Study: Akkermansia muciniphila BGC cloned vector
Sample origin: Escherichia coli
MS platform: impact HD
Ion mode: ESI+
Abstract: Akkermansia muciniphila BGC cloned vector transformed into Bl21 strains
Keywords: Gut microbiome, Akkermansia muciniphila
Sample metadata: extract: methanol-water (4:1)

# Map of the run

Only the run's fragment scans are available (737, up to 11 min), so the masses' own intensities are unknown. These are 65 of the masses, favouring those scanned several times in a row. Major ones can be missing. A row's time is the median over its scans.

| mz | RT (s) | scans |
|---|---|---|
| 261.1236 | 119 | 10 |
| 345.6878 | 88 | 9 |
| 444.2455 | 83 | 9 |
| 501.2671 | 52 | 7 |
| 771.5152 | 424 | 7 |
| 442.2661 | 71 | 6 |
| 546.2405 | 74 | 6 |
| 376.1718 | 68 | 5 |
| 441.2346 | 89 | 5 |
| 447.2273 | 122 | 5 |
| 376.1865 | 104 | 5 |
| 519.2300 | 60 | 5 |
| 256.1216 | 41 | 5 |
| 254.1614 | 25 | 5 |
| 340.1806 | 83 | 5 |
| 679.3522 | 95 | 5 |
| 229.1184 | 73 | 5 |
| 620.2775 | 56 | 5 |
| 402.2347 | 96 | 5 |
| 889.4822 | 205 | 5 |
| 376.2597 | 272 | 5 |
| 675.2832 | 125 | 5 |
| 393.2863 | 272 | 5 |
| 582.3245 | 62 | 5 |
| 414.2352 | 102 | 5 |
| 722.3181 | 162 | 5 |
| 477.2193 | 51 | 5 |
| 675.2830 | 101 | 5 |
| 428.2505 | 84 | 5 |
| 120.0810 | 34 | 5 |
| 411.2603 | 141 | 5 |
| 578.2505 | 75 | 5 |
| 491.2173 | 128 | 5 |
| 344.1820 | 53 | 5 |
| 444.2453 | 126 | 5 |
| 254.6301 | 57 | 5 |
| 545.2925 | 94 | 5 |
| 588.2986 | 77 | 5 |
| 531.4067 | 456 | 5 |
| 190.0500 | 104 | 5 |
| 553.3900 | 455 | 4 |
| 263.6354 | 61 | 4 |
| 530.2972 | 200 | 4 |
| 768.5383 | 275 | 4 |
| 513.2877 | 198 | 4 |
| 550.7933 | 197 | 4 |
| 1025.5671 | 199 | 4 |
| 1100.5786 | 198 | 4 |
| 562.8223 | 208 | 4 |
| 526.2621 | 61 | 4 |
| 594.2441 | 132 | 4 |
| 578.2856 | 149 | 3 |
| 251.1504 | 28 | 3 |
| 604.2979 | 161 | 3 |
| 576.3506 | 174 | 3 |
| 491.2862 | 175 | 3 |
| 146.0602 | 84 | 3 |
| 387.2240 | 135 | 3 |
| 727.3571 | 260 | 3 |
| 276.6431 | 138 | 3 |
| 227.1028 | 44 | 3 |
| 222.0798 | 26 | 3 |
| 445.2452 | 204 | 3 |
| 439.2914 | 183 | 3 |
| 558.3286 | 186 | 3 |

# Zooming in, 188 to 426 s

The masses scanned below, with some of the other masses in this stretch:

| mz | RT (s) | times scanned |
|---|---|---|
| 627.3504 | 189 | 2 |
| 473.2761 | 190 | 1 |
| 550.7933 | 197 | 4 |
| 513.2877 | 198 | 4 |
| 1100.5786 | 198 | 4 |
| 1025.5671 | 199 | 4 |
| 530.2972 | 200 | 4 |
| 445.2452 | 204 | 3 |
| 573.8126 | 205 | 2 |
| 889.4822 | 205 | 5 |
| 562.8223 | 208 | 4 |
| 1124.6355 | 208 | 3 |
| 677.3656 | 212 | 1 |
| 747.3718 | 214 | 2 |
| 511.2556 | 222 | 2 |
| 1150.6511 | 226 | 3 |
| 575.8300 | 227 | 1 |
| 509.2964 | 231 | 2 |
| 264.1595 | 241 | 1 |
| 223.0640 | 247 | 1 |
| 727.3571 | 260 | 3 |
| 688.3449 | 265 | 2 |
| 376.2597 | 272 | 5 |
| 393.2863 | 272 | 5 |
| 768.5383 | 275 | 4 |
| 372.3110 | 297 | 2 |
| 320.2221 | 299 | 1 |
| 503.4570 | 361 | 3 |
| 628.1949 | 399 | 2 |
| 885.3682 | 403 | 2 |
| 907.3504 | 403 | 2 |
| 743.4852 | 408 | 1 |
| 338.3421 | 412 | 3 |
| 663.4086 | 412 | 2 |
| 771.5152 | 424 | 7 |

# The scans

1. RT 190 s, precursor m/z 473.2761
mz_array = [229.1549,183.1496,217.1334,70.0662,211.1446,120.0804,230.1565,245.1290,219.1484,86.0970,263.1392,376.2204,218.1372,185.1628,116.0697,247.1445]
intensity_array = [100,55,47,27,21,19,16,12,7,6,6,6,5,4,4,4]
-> Ion C25H37N4O5+, likely [M+H]+ of C25H36N4O5; structure open. (p = 0.95).
Peak formulas, by exact mass: 263.1392 = C14H19N2O3+; 247.1445 = C14H19N2O2+; 245.1290 = C14H17N2O2+; 229.1549 = C11H21N2O3+; 217.1334 = C13H17N2O+; 211.1446 = C11H19N2O2+; 183.1496 = C10H19N2O+; 120.0804 = C8H10N+; 86.0970 = C5H12N+; 70.0662 = C4H8N+
Chance of each structure for C25H36N4O5 [M+H]+: CCC(C)C(NC(=O)C1CCCN1C(=O)C(Cc1ccccc1)NC(=O)C1CCCN1)C(=O)O (in silico), p=0.11; CC(C)CC(NC(=O)C1CCCN1C(=O)C(Cc1ccccc1)NC(=O)C1CCCN1)C(=O)O (in silico), p=0.06; other, p=0.83

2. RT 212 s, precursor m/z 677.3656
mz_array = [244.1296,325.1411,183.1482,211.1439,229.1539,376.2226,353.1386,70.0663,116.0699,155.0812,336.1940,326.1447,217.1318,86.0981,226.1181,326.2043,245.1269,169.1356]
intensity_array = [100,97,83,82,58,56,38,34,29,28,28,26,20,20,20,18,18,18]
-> Ion C36H49N6O7+, likely [M+H]+ of C36H48N6O7; structure open. (p = 0.83). Class: Polypeptides. A better scan would help confirm this.
Peak formulas, by exact mass: 353.1386 = C21H21O5+; 326.2043 = C11H28N5O6+; 244.1296 = C10H18N3O4+; 226.1181 = C10H16N3O3+; 211.1439 = C11H19N2O2+; 155.0812 = C7H11N2O2+
Chance of each structure for C36H48N6O7 [M+H]+: CC(C)CC(NC(=O)C1CCCN1C(=O)C(Cc1ccccc1)NC(=O)C1CCCN1C(=O)CN)C(=O)NC(Cc1ccccc1)C(=O)O (in silico), p=0.09; CCC(C)C(NC(=O)C1CCCN1C(=O)C(Cc1ccccc1)NC(=O)C1CCCN1C(=O)CN)C(=O)NC(Cc1ccccc1)C(=O)O (in silico), p=0.04; other, p=0.87

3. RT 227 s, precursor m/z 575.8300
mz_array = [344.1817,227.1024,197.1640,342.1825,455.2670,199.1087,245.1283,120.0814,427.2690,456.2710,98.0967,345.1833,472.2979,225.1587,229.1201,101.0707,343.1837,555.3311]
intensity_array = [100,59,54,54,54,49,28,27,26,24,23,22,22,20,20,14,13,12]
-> Small ions: 120.0814 C8H10N+, 101.0707 C4H9N2O+, 98.0967 C6H12N+. Commonly read as 120.0814 (phenylalanine immonium), though other structures fit.

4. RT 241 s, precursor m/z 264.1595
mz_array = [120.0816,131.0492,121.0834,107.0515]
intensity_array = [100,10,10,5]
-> Tentatively Phe-C6:0, CCCCCC(=O)NC(Cc1ccccc1)C(=O)O (C15H21NO3, [M+H]+). (p = 0.60). Class: Carboxylic acids and derivatives.
Peak formulas, by exact mass: 131.0492 = C9H7O+; 120.0816 = C8H10N+
Chance of each structure for C15H21NO3 [M+H]+: Phe-C6:0, CCCCCC(=O)NC(Cc1ccccc1)C(=O)O, p=0.60; 2-(4-methylpentanoylamino)-3-phenylpropanoic acid, CC(C)CCC(=O)NC(Cc1ccccc1)C(=O)O, p=0.13; other, p=0.27

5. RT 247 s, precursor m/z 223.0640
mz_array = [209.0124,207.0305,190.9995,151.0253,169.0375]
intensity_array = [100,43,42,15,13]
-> Reads as metal adduct ion. (p = 0.72)

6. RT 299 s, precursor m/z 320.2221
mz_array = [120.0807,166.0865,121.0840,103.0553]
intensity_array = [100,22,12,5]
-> [M+H]+ of C19H29NO3, probably Phe-C10:0, CCCCCCCCCC(=O)NC(Cc1ccccc1)C(=O)O. (p = 0.77).
Peak formulas, by exact mass: 166.0865 = C9H12NO2+ (*NC(Cc1ccccc1)C(=O)O); 120.0807 = C8H10N+ phenylalanine immonium; 103.0553 = C8H7+
Chance of each structure for C19H29NO3 [M+H]+: Phe-C10:0, CCCCCCCCCC(=O)NC(Cc1ccccc1)C(=O)O, p=0.77; other, p=0.23

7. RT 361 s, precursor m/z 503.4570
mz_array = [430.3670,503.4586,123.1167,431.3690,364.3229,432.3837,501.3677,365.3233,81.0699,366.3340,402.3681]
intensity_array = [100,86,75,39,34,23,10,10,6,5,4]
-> Small ions: 123.1167 C9H15+, 81.0699 C6H9+.

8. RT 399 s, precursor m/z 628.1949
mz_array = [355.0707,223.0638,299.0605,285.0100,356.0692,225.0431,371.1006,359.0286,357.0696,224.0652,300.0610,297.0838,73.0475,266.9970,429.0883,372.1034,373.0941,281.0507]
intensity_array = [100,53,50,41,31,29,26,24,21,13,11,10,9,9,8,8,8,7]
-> Reads as siloxane background ion. (p = 0.95)

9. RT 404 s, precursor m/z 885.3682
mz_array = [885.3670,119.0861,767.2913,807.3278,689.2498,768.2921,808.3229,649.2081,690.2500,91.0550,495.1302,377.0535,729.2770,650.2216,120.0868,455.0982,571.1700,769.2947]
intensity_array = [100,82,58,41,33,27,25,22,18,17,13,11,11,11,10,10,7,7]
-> Tentatively CC(C)(c1ccccc1)c1ccc(OP2(=O)OCC3(CO2)COP(=O)(Oc2ccc(C(C)(C)c4ccccc4)cc2C(C)(C)c2ccccc2)OC3)c(C(C)(C)c2ccccc2)c1 (C53H58O8P2, [M+H]+). (p = 0.55).
Peak formulas, by exact mass: 885.3670 = C53H59O8P2+ (precursor); 729.2770 = C41H47O8P2+; 690.2500 = C38H44O8P2+•; 649.2081 = C42H35O3P2+; 571.1700 = C36H28O5P+; 495.1302 = C30H25O3P2+; 119.0861 = C9H11+; 91.0550 = C7H7+
Chance of each structure for C53H58O8P2 [M+H]+: CC(C)(c1ccccc1)c1ccc(OP2(=O)OCC3(CO2)COP(=O)(Oc2ccc(C(C)(C)c4ccccc4)cc2C(C)(C)c2ccccc2)OC3)c(C(C)(C)c2ccccc2)c1, p=0.55; other, p=0.45

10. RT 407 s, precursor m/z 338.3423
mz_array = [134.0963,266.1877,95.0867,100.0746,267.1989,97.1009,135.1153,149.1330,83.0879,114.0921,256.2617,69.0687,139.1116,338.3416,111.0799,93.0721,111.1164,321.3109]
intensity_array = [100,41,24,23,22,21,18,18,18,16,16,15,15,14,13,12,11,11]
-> Ion formula C22H44NO+; adduct and structure open. A better scan would help confirm this.

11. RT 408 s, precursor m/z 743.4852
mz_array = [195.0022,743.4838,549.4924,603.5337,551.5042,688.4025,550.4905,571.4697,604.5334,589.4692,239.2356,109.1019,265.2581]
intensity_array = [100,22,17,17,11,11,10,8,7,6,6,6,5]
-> Ion C38H73NaO10P+, likely [M+Na]+ of C38H73O10P; structure open. (p = 0.92). Class: Glycerophospholipids. A better scan would help confirm this.
Peak formulas, by exact mass: 743.4838 = C38H73NaO10P+ (precursor); 603.5337 = C37H72NaO4+; 571.4697 = C35H64NaO4+; 195.0022 = C3H9NaO6P+; 109.1019 = C8H13+

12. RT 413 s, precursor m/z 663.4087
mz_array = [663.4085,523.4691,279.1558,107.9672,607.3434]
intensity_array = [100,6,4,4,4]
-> Ion formula probably C35H60NaO10+. A better scan would help confirm this.

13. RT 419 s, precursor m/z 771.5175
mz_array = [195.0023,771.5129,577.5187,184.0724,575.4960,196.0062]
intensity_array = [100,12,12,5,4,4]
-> Ion formula probably C40H77NaO10P+.
Peak formulas, by exact mass: 771.5129 = C40H77NaO10P+ (precursor); 195.0023 = C3H9NaO6P+

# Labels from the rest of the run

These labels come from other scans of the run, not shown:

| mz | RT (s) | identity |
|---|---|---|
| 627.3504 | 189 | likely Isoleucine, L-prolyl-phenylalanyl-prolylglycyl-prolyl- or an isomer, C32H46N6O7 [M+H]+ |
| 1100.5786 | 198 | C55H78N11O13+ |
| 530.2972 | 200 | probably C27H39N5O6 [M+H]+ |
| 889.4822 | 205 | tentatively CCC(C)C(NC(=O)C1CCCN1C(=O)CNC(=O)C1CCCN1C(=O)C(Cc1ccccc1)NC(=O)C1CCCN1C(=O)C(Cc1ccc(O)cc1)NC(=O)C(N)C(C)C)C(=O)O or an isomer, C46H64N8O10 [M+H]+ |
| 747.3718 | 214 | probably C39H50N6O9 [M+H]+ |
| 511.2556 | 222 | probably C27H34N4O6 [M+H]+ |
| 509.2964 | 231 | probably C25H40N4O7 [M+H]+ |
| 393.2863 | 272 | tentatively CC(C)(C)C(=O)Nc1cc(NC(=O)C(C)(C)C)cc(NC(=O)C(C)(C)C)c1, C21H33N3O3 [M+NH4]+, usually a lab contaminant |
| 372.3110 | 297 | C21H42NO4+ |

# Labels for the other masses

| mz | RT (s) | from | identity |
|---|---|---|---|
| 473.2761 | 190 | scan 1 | probably C25H36N4O5 [M+H]+ |
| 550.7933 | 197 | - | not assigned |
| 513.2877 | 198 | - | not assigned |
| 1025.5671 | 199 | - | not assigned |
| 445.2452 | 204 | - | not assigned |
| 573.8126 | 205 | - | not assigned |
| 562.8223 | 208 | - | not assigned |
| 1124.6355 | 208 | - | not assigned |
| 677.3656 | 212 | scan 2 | probably C36H48N6O7 [M+H]+ |
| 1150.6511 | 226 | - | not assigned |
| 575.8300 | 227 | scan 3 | not assigned |
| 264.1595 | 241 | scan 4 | tentatively Phe-C6:0, C15H21NO3 [M+H]+ |
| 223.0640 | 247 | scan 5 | probably a metal adduct ion |
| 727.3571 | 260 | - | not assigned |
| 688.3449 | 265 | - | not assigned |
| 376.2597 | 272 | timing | probably [M+H]+ of the molecule that gives 393.2863 (C21H33N3O3), usually a lab contaminant |
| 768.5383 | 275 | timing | probably [2M+NH4]+ of the molecule that gives 393.2863 (C21H33N3O3), usually a lab contaminant |
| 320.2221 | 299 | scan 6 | likely Phe-C10:0, C19H29NO3 [M+H]+ |
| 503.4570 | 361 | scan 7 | not assigned |
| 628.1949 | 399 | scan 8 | probably a siloxane background ion |
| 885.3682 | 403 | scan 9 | tentatively CC(C)(c1ccccc1)c1ccc(OP2(=O)OCC3(CO2)COP(=O)(Oc2ccc(C(C)(C)c4ccccc4)cc2C(C)(C)c2ccccc2)OC3)c(C(C)(C)c2ccccc2)c1, C53H58O8P2 [M+H]+, usually a lab contaminant |
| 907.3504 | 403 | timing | probably [M+Na]+ of the molecule that gives 885.3682 (C53H58O8P2), usually a lab contaminant |
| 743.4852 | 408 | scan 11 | probably C38H73O10P [M+Na]+ |
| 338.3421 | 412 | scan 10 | probably C22H44NO+ |
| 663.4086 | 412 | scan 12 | tentatively C35H60NaO10+ |
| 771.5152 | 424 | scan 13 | tentatively C40H77NaO10P+ |

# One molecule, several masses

- At 272 s, 3 masses probably come from one molecule, tentatively CC(C)(C)C(=O)Nc1cc(NC(=O)C(C)(C)C)cc(NC(=O)C(C)(C)C)c1 (C21H33N3O3), usually a lab contaminant: 393.2863 [M+NH4]+, 376.2597 [M+H]+ and 768.5383 [2M+NH4]+.
- At 403 s, 2 masses probably come from one molecule, tentatively CC(C)(c1ccccc1)c1ccc(OP2(=O)OCC3(CO2)COP(=O)(Oc2ccc(C(C)(C)c4ccccc4)cc2C(C)(C)c2ccccc2)OC3)c(C(C)(C)c2ccccc2)c1 (C53H58O8P2), usually a lab contaminant: 885.3682 [M+H]+ and 907.3504 [M+Na]+.